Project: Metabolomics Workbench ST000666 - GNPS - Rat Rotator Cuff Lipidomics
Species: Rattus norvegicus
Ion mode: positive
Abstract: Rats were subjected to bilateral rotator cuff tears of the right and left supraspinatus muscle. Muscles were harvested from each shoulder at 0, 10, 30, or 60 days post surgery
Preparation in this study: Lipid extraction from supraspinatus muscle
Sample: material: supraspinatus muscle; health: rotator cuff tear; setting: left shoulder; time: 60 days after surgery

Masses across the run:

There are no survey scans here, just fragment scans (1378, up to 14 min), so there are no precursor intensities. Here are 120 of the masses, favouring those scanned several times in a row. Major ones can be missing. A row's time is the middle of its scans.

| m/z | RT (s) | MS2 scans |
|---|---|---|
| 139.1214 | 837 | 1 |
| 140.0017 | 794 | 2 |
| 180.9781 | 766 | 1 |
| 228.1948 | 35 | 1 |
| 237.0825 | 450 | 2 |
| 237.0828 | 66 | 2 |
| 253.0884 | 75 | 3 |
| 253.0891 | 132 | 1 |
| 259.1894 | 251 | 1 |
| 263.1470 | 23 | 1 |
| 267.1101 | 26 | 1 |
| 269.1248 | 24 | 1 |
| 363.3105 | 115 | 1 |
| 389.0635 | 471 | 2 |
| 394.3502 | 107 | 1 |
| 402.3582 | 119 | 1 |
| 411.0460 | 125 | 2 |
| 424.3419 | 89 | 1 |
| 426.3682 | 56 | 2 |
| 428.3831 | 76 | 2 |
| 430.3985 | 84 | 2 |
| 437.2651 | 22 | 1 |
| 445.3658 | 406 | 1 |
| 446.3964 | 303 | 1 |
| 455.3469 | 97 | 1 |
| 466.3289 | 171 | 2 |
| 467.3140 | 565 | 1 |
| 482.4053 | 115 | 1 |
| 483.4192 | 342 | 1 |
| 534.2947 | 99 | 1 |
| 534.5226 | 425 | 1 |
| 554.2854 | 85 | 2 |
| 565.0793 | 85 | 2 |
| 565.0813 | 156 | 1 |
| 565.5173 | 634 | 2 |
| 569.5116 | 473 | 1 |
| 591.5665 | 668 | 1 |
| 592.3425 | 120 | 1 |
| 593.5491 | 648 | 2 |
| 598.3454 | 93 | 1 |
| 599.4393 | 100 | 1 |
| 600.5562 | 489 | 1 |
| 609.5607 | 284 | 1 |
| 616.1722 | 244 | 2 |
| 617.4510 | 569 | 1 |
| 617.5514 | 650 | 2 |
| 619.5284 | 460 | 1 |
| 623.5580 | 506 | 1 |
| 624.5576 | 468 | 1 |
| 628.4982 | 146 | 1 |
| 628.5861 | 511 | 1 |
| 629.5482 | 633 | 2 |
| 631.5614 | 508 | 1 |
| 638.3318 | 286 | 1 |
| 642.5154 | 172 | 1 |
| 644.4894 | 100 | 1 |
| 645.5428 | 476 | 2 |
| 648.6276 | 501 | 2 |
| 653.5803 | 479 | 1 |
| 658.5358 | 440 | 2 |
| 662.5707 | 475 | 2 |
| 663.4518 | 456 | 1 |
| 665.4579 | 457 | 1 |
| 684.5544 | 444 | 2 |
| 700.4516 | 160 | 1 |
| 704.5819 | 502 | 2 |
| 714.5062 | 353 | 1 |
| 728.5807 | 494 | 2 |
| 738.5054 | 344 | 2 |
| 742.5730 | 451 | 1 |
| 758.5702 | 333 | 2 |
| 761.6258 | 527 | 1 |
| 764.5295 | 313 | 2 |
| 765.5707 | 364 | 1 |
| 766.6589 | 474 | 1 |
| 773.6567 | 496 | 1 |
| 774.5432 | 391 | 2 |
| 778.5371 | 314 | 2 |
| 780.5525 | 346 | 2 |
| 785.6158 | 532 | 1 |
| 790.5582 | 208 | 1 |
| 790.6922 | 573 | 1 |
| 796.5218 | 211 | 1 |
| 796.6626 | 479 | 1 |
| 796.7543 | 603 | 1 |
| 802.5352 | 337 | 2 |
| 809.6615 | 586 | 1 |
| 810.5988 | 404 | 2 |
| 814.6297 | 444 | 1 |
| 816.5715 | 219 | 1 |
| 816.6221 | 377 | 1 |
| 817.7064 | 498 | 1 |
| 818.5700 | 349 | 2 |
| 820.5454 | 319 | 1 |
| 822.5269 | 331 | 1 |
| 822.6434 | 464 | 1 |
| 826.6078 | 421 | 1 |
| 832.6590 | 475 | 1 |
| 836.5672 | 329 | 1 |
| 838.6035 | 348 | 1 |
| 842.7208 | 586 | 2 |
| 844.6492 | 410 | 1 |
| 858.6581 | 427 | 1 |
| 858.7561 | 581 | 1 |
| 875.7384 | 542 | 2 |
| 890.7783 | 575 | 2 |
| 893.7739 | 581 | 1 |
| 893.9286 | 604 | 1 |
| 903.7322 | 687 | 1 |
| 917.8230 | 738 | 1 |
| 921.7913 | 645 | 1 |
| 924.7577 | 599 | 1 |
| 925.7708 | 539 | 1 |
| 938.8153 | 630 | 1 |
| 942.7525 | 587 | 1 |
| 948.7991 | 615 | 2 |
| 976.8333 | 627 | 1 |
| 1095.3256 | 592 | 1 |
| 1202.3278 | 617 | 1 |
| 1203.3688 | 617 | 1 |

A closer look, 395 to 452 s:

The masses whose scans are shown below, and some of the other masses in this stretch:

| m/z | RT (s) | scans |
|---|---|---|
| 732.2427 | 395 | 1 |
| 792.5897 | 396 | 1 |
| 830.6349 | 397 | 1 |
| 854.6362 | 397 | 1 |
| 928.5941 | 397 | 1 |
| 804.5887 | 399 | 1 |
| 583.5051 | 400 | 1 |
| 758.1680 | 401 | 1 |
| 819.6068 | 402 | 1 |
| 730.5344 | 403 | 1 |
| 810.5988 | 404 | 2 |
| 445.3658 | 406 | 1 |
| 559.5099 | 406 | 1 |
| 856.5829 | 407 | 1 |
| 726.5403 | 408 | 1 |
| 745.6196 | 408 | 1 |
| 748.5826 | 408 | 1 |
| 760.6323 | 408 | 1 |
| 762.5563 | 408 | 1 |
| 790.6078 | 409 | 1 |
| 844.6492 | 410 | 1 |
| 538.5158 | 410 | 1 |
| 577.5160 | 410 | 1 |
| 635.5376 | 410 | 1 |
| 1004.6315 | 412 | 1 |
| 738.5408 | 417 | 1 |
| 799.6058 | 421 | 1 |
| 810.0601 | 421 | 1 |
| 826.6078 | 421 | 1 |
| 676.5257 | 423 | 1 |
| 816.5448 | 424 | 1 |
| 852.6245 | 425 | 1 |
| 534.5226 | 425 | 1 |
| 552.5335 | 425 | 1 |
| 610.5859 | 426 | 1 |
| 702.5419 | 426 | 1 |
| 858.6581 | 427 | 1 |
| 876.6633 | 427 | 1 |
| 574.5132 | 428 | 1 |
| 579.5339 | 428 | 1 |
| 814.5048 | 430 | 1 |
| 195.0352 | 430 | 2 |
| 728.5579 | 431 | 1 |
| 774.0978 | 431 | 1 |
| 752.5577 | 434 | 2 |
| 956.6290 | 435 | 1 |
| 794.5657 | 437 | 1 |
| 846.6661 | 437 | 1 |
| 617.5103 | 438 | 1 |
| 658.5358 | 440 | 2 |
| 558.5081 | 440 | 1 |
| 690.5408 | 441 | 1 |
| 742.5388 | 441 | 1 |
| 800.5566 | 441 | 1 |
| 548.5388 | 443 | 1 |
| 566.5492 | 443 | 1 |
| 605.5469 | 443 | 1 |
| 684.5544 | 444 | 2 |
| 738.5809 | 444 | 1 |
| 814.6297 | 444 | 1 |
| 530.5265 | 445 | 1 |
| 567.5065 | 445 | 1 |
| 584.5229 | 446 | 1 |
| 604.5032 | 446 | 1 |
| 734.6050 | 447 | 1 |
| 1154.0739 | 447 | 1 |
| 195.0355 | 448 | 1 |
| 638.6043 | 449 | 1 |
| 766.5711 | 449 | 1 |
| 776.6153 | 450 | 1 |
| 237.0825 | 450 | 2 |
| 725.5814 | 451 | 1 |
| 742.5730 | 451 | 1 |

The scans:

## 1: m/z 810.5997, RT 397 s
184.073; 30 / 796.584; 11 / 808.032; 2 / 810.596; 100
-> Likely formula C46H84NO8P ([M+H]+, ion C46H85NO8P+). Class: Glycerophospholipids.
Peaks:
- 184.073 = C5H15NO4P+
- 796.584 = C45H83NO8P+
- 810.596 = precursor

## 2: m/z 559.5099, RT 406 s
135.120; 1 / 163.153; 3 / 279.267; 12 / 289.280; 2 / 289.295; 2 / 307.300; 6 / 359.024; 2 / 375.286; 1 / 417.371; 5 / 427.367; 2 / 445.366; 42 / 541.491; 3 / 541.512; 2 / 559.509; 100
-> Candidate ion formulas, none certain: C37H67O3+ 0.33.

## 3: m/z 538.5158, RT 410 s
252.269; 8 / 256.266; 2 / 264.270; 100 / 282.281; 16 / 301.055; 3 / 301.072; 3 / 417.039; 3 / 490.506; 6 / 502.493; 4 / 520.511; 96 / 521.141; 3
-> Fragments are those of a ceramide. Mass fits Cer 18:1;O2/16:0, C34H67NO3, as [M+H]+. Double-bond positions are not determined.
Peaks:
- 252.269 = C17H34N+
- 264.270 = C18H34N+
- 282.281 = C18H36NO+
- 520.511 = C34H66NO2+

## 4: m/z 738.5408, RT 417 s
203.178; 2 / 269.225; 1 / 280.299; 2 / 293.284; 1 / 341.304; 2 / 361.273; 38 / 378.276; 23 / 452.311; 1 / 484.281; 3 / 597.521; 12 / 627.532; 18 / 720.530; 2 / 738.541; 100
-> Likely formula C42H76NO7P ([M+H]+, ion C42H77NO7P+). Class: Glycerophospholipids.
Peaks:
- 280.299 = C19H38N+
- 341.304 = C21H41O3+
- 361.273 = C23H37O3+
- 378.276 = C19H41NO4P+
- 484.281 = C25H43NO6P+
- 627.532 = C41H71O4+
- 720.530 = C42H75NO6P+
- 738.541 = precursor

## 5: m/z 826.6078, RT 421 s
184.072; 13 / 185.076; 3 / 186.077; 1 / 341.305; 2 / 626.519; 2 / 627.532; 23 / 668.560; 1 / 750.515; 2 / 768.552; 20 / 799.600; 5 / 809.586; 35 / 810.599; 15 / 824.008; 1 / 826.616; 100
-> Neutral losses: NH3 to 809.586, HCN to 799.600.

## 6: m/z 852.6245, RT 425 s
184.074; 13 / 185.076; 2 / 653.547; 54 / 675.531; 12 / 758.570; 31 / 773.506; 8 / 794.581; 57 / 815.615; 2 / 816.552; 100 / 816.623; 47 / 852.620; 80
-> Ion formula probably C48H88N2O8P+. What was isolated is the M+1 isotope of that ion.

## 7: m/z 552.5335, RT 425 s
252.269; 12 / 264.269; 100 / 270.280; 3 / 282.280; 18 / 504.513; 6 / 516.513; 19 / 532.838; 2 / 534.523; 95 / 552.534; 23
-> Fragments are those of a ceramide. Mass fits Cer 18:1;O2/17:0, C35H69NO3, as [M+H]+. Double-bond positions are not determined.
Peaks:
- 252.269 = C17H34N+
- 264.269 = C18H34N+
- 282.280 = C18H36NO+
- 504.513 = C34H66NO+
- 516.513 = C35H66NO+
- 534.523 = C35H68NO2+
- 552.534 = precursor

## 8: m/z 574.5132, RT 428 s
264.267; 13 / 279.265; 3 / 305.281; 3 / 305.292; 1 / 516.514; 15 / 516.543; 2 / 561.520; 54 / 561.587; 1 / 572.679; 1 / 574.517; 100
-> Elutes with scan 7, and together they fit one molecule, C35H69NO3, as [M+H]+ there and [M+Na]+ here. The ion is then C35H69NNaO3+.

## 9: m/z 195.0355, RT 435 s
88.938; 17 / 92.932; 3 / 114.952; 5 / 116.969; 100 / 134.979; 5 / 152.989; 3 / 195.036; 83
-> Reads as inorganic or metal-containing ion.

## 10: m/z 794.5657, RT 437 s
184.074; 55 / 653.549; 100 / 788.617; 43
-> The ion is C45H81NO8P+.

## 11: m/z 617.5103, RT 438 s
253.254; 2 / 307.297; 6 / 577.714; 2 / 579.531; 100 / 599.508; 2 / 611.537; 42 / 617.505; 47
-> Reads as inorganic or metal-containing ion.

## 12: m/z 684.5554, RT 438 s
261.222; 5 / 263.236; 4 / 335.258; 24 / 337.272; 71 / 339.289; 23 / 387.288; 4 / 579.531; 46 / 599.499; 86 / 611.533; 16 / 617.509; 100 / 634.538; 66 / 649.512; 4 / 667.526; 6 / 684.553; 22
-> The ion is C43H74NO5+. Class: Glycerolipids.
Peaks:
- 261.222 = C18H29O+
- 335.258 = C21H35O3+
- 337.272 = C21H37O3+
- 339.289 = C21H39O3+
- 579.531 = C37H71O4+
- 634.538 = C39H72NO5+
- 667.526 = C43H71O5+
- 684.553 = precursor

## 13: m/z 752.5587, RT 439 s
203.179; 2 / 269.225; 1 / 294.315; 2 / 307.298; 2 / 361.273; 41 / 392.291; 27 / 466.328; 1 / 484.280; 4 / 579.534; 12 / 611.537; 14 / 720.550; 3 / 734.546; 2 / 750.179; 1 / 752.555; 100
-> The ion is C43H79NO7P+. Class: Glycerophospholipids.
Peaks:
- 294.315 = C20H40N+
- 361.273 = C23H37O3+
- 392.291 = C20H43NO4P+
- 484.280 = C25H43NO6P+
- 579.534 = C37H71O4+
- 611.537 = C41H71O3+
- 734.546 = C43H77NO6P+
- 752.555 = precursor

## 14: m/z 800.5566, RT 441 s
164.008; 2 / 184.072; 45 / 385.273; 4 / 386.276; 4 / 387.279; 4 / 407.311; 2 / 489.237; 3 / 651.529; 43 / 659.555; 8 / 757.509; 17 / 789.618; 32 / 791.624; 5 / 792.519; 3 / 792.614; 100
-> Ion formula probably C47H79NO7P+. This scan alone may not settle the call.

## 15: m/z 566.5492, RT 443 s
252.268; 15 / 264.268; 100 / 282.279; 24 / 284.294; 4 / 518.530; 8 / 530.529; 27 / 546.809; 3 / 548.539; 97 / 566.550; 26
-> Level 3: Cer 18:1;O2/18:0 | C36H71NO3 | [M+H]+.
Peaks:
- 252.268 = C17H34N+
- 264.268 = C18H34N+
- 282.279 = C18H36NO+
- 284.294 = C18H38NO+
- 518.530 = C35H68NO+
- 530.529 = C36H68NO+
- 548.539 = C36H70NO2+
- 566.550 = precursor

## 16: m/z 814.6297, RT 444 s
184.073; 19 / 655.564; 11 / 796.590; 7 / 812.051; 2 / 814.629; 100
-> Likely formula C46H88NO8P ([M+H]+, ion C46H89NO8P+). Class: Glycerophospholipids.
Peaks:
- 184.073 = C5H15NO4P+
- 655.564 = C43H75O4+
- 814.629 = precursor

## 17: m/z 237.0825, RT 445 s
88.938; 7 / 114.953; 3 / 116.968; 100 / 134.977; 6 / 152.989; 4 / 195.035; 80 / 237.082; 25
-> Reads as inorganic or metal-containing ion.

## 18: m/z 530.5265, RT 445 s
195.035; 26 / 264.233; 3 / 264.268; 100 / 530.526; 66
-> Elutes with scan 15, and together they fit one molecule, C36H71NO3, as [M+H]+ there and [M+H-2H2O]+ here. The ion is then C36H68NO+.
Peaks:
- 264.268 = C18H34N+
- 530.526 = precursor
Ranked candidates for C36H67NO [M+H]+:
- 1-(1-dodecyl-2,4-dimethylpyrrol-3-yl)octadecan-1-one, CCCCCCCCCCCCCCCCCC(=O)c1c(C)cn(CCCCCCCCCCCC)c1C, p=11%
- none of these, p=89%

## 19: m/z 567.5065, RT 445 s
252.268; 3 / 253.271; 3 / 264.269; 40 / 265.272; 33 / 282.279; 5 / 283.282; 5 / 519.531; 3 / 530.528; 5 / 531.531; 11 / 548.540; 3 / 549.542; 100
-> Ion formula probably C34H67N2O4+. Much of the strong signal is not assigned to this ion.

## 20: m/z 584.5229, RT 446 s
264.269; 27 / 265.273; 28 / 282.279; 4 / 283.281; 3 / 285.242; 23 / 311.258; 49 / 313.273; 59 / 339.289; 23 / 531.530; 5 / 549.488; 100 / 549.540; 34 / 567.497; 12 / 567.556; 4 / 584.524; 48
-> The ion is C35H70NO5+. Class: Glycerolipids.
Peaks:
- 264.269 = C18H34N+
- 285.242 = C17H33O3+
- 311.258 = C19H35O3+
- 313.273 = C19H37O3+
- 339.289 = C21H39O3+
- 549.488 = C35H65O4+
- 567.497 = C35H67O5+
- 584.524 = precursor

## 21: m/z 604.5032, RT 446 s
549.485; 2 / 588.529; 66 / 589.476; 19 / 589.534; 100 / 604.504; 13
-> Comes out with scan 15, and the two masses fit one molecule, C36H71NO3, as [M+H]+ there and [M+K]+ here. So this ion is probably C36H71KNO3+.

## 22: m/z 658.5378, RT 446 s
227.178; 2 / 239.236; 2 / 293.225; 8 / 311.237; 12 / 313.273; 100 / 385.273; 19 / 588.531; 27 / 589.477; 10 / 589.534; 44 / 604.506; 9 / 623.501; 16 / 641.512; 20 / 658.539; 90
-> diacylglycerol; DG 16:0_22:6; C41H68O5; [M+NH4]+. Double-bond positions are not determined.
Peaks:
- 293.225 = C22H29+
- 311.237 = C22H31O+
- 313.273 = C19H37O3+
- 385.273 = C25H37O3+
- 623.501 = C41H67O4+
- 641.512 = C41H69O5+
- 658.539 = precursor

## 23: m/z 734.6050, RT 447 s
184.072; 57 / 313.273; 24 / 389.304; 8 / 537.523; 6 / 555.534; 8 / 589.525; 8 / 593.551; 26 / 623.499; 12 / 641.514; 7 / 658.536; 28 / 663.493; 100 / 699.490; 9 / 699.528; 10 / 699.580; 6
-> Level 3: PC O-33:0 | C41H84NO7P | [M+H]+. Only the total of carbons and double bonds is known.
Peaks:
- 184.072 = C5H15NO4P+
- 313.273 = C19H37O3+
- 389.304 = C25H41O3+
- 537.523 = C35H69O3+
- 555.534 = C35H71O4+
- 593.551 = C38H73O4+
- 623.499 = C34H72O7P+

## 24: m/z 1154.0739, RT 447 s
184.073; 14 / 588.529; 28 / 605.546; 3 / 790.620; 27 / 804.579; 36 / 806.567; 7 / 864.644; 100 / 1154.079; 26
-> Elutes with scan 15, and the two masses fit one molecule, C36H71NO3, as [M+H]+ there and [2M+Na]+ here. The ion is then C72H142N2NaO6+.

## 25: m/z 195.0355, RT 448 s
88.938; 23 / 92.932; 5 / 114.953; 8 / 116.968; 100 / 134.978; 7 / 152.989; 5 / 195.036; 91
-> Reads as inorganic or metal-containing ion.

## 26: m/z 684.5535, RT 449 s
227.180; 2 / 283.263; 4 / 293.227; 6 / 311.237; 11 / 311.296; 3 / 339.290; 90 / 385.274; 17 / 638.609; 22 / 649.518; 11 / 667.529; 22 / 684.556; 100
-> DG 18:1_22:6, C43H70O5, [M+NH4]+; diacylglycerol by its class-specific fragments.
Peaks:
- 293.227 = C22H29+
- 311.237 = C22H31O+
- 339.290 = C21H39O3+
- 385.274 = C25H37O3+
- 649.518 = C43H69O4+
- 667.529 = C43H71O5+
- 684.556 = precursor

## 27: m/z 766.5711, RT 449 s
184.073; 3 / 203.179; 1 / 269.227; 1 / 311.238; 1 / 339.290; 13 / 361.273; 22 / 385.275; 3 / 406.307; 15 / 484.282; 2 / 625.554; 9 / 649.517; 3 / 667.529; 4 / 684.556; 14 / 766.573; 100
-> The ion is C44H81NO7P+. Class: Glycerophospholipids.
Peaks:
- 184.073 = C5H15NO4P+
- 203.179 = C15H23+
- 269.227 = C20H29+
- 311.238 = C22H31O+
- 339.290 = C21H39O3+
- 361.273 = C23H37O3+
- 385.275 = C25H37O3+
- 406.307 = C21H45NO4P+
- 484.282 = C25H43NO6P+
- 625.554 = C42H73O3+
- 766.573 = precursor

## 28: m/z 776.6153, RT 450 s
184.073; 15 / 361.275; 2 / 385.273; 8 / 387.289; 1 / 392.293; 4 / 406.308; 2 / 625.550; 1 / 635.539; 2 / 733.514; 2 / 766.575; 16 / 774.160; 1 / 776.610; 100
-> Level 3: PC 35:0 | C43H86NO8P | [M+H]+.
Peaks:
- 184.073 = C5H15NO4P+
- 361.275 = C23H37O3+
- 406.308 = C21H45NO4P+
- 635.539 = C36H76O6P+
- 776.610 = precursor

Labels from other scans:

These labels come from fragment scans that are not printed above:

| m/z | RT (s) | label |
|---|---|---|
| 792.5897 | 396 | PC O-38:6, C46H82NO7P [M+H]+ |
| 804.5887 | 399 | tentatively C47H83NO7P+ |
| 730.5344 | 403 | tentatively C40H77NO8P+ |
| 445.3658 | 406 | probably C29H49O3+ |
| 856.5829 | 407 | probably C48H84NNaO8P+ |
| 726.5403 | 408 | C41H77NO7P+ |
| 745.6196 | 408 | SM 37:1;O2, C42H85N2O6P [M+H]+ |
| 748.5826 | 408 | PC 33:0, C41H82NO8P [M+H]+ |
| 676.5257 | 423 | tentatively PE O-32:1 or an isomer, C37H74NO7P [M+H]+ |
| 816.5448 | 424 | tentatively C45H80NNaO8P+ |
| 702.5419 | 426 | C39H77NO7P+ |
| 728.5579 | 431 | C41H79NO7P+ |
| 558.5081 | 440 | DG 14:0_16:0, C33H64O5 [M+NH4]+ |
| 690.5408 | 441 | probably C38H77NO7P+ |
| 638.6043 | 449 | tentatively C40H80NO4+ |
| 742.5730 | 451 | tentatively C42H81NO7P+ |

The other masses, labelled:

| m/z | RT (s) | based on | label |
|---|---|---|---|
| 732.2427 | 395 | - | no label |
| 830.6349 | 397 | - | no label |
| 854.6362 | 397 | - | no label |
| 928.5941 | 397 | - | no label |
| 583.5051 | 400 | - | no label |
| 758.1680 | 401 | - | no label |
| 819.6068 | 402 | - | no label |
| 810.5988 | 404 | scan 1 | probably C46H84NO8P [M+H]+ |
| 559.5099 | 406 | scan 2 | no label |
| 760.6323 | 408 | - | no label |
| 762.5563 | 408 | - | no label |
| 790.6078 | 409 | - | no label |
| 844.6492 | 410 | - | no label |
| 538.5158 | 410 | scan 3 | Cer 18:1;O2/16:0, C34H67NO3 [M+H]+ |
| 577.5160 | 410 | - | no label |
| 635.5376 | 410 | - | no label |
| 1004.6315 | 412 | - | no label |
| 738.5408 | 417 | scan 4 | probably C42H76NO7P [M+H]+ |
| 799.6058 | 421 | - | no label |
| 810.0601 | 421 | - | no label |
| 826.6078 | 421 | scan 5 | no label |
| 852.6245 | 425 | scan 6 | perhaps an isotope peak of C48H88N2O8P+ |
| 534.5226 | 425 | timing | probably [M+H-H2O]+ of the molecule that gives 552.5335 (Cer 18:1;O2/17:0) |
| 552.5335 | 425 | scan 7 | Cer 18:1;O2/17:0, C35H69NO3 [M+H]+ |
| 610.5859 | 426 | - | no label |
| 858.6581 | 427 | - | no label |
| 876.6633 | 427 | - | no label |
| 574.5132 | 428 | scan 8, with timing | probably [M+Na]+ of the molecule that gives 552.5335 (Cer 18:1;O2/17:0) |
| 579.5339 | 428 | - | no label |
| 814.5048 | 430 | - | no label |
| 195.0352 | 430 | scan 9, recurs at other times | probably an inorganic or metal-containing ion (perhaps background, or a peak's tail) |
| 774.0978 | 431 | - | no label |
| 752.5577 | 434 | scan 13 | C43H79NO7P+ |
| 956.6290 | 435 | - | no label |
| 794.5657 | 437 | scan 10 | probably C45H81NO8P+ |
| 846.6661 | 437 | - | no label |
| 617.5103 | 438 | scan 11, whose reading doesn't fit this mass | no label |
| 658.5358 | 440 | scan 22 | DG 16:0_22:6, C41H68O5 [M+NH4]+ |
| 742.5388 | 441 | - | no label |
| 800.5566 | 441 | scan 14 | tentatively C47H79NO7P+ |
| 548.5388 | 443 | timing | probably [M+H-H2O]+ of the molecule that gives 566.5492 (Cer 18:1;O2/18:0) |
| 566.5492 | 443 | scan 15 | Cer 18:1;O2/18:0, C36H71NO3 [M+H]+ |
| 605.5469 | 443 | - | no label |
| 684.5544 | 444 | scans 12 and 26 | DG 18:1_22:6, C43H70O5 [M+NH4]+ |
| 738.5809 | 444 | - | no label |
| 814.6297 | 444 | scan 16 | probably C46H88NO8P [M+H]+ |
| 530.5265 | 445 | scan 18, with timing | probably [M+H-2H2O]+ of the molecule that gives 566.5492 (Cer 18:1;O2/18:0) |
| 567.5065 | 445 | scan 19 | tentatively C34H67N2O4+ (the spectrum may be mixed) |
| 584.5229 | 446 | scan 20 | C35H70NO5+ |
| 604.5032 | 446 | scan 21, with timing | probably [M+K]+ of the molecule that gives 566.5492 (Cer 18:1;O2/18:0) |
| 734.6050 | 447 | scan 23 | PC O-33:0, C41H84NO7P [M+H]+ |
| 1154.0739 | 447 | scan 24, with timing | probably [2M+Na]+ of the molecule that gives 566.5492 (Cer 18:1;O2/18:0) |
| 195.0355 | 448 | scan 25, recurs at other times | probably an inorganic or metal-containing ion (perhaps background, or a peak's tail) |
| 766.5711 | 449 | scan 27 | C44H81NO7P+ |
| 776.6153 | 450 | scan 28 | PC 35:0, C43H86NO8P [M+H]+ |
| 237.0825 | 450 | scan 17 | probably an inorganic or metal-containing ion |
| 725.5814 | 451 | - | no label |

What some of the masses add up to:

- At 425 s, 3 masses probably come from one molecule, Cer 18:1;O2/17:0 (C35H69NO3): 552.5335 [M+H]+, 574.5132 [M+Na]+ and 534.5226 [M+H-H2O]+.
- At 443 s, 5 masses probably come from one molecule, Cer 18:1;O2/18:0 (C36H71NO3): 566.5492 [M+H]+, 604.5032 [M+K]+, 548.5388 [M+H-H2O]+, 530.5265 [M+H-2H2O]+ and 1154.0739 [2M+Na]+.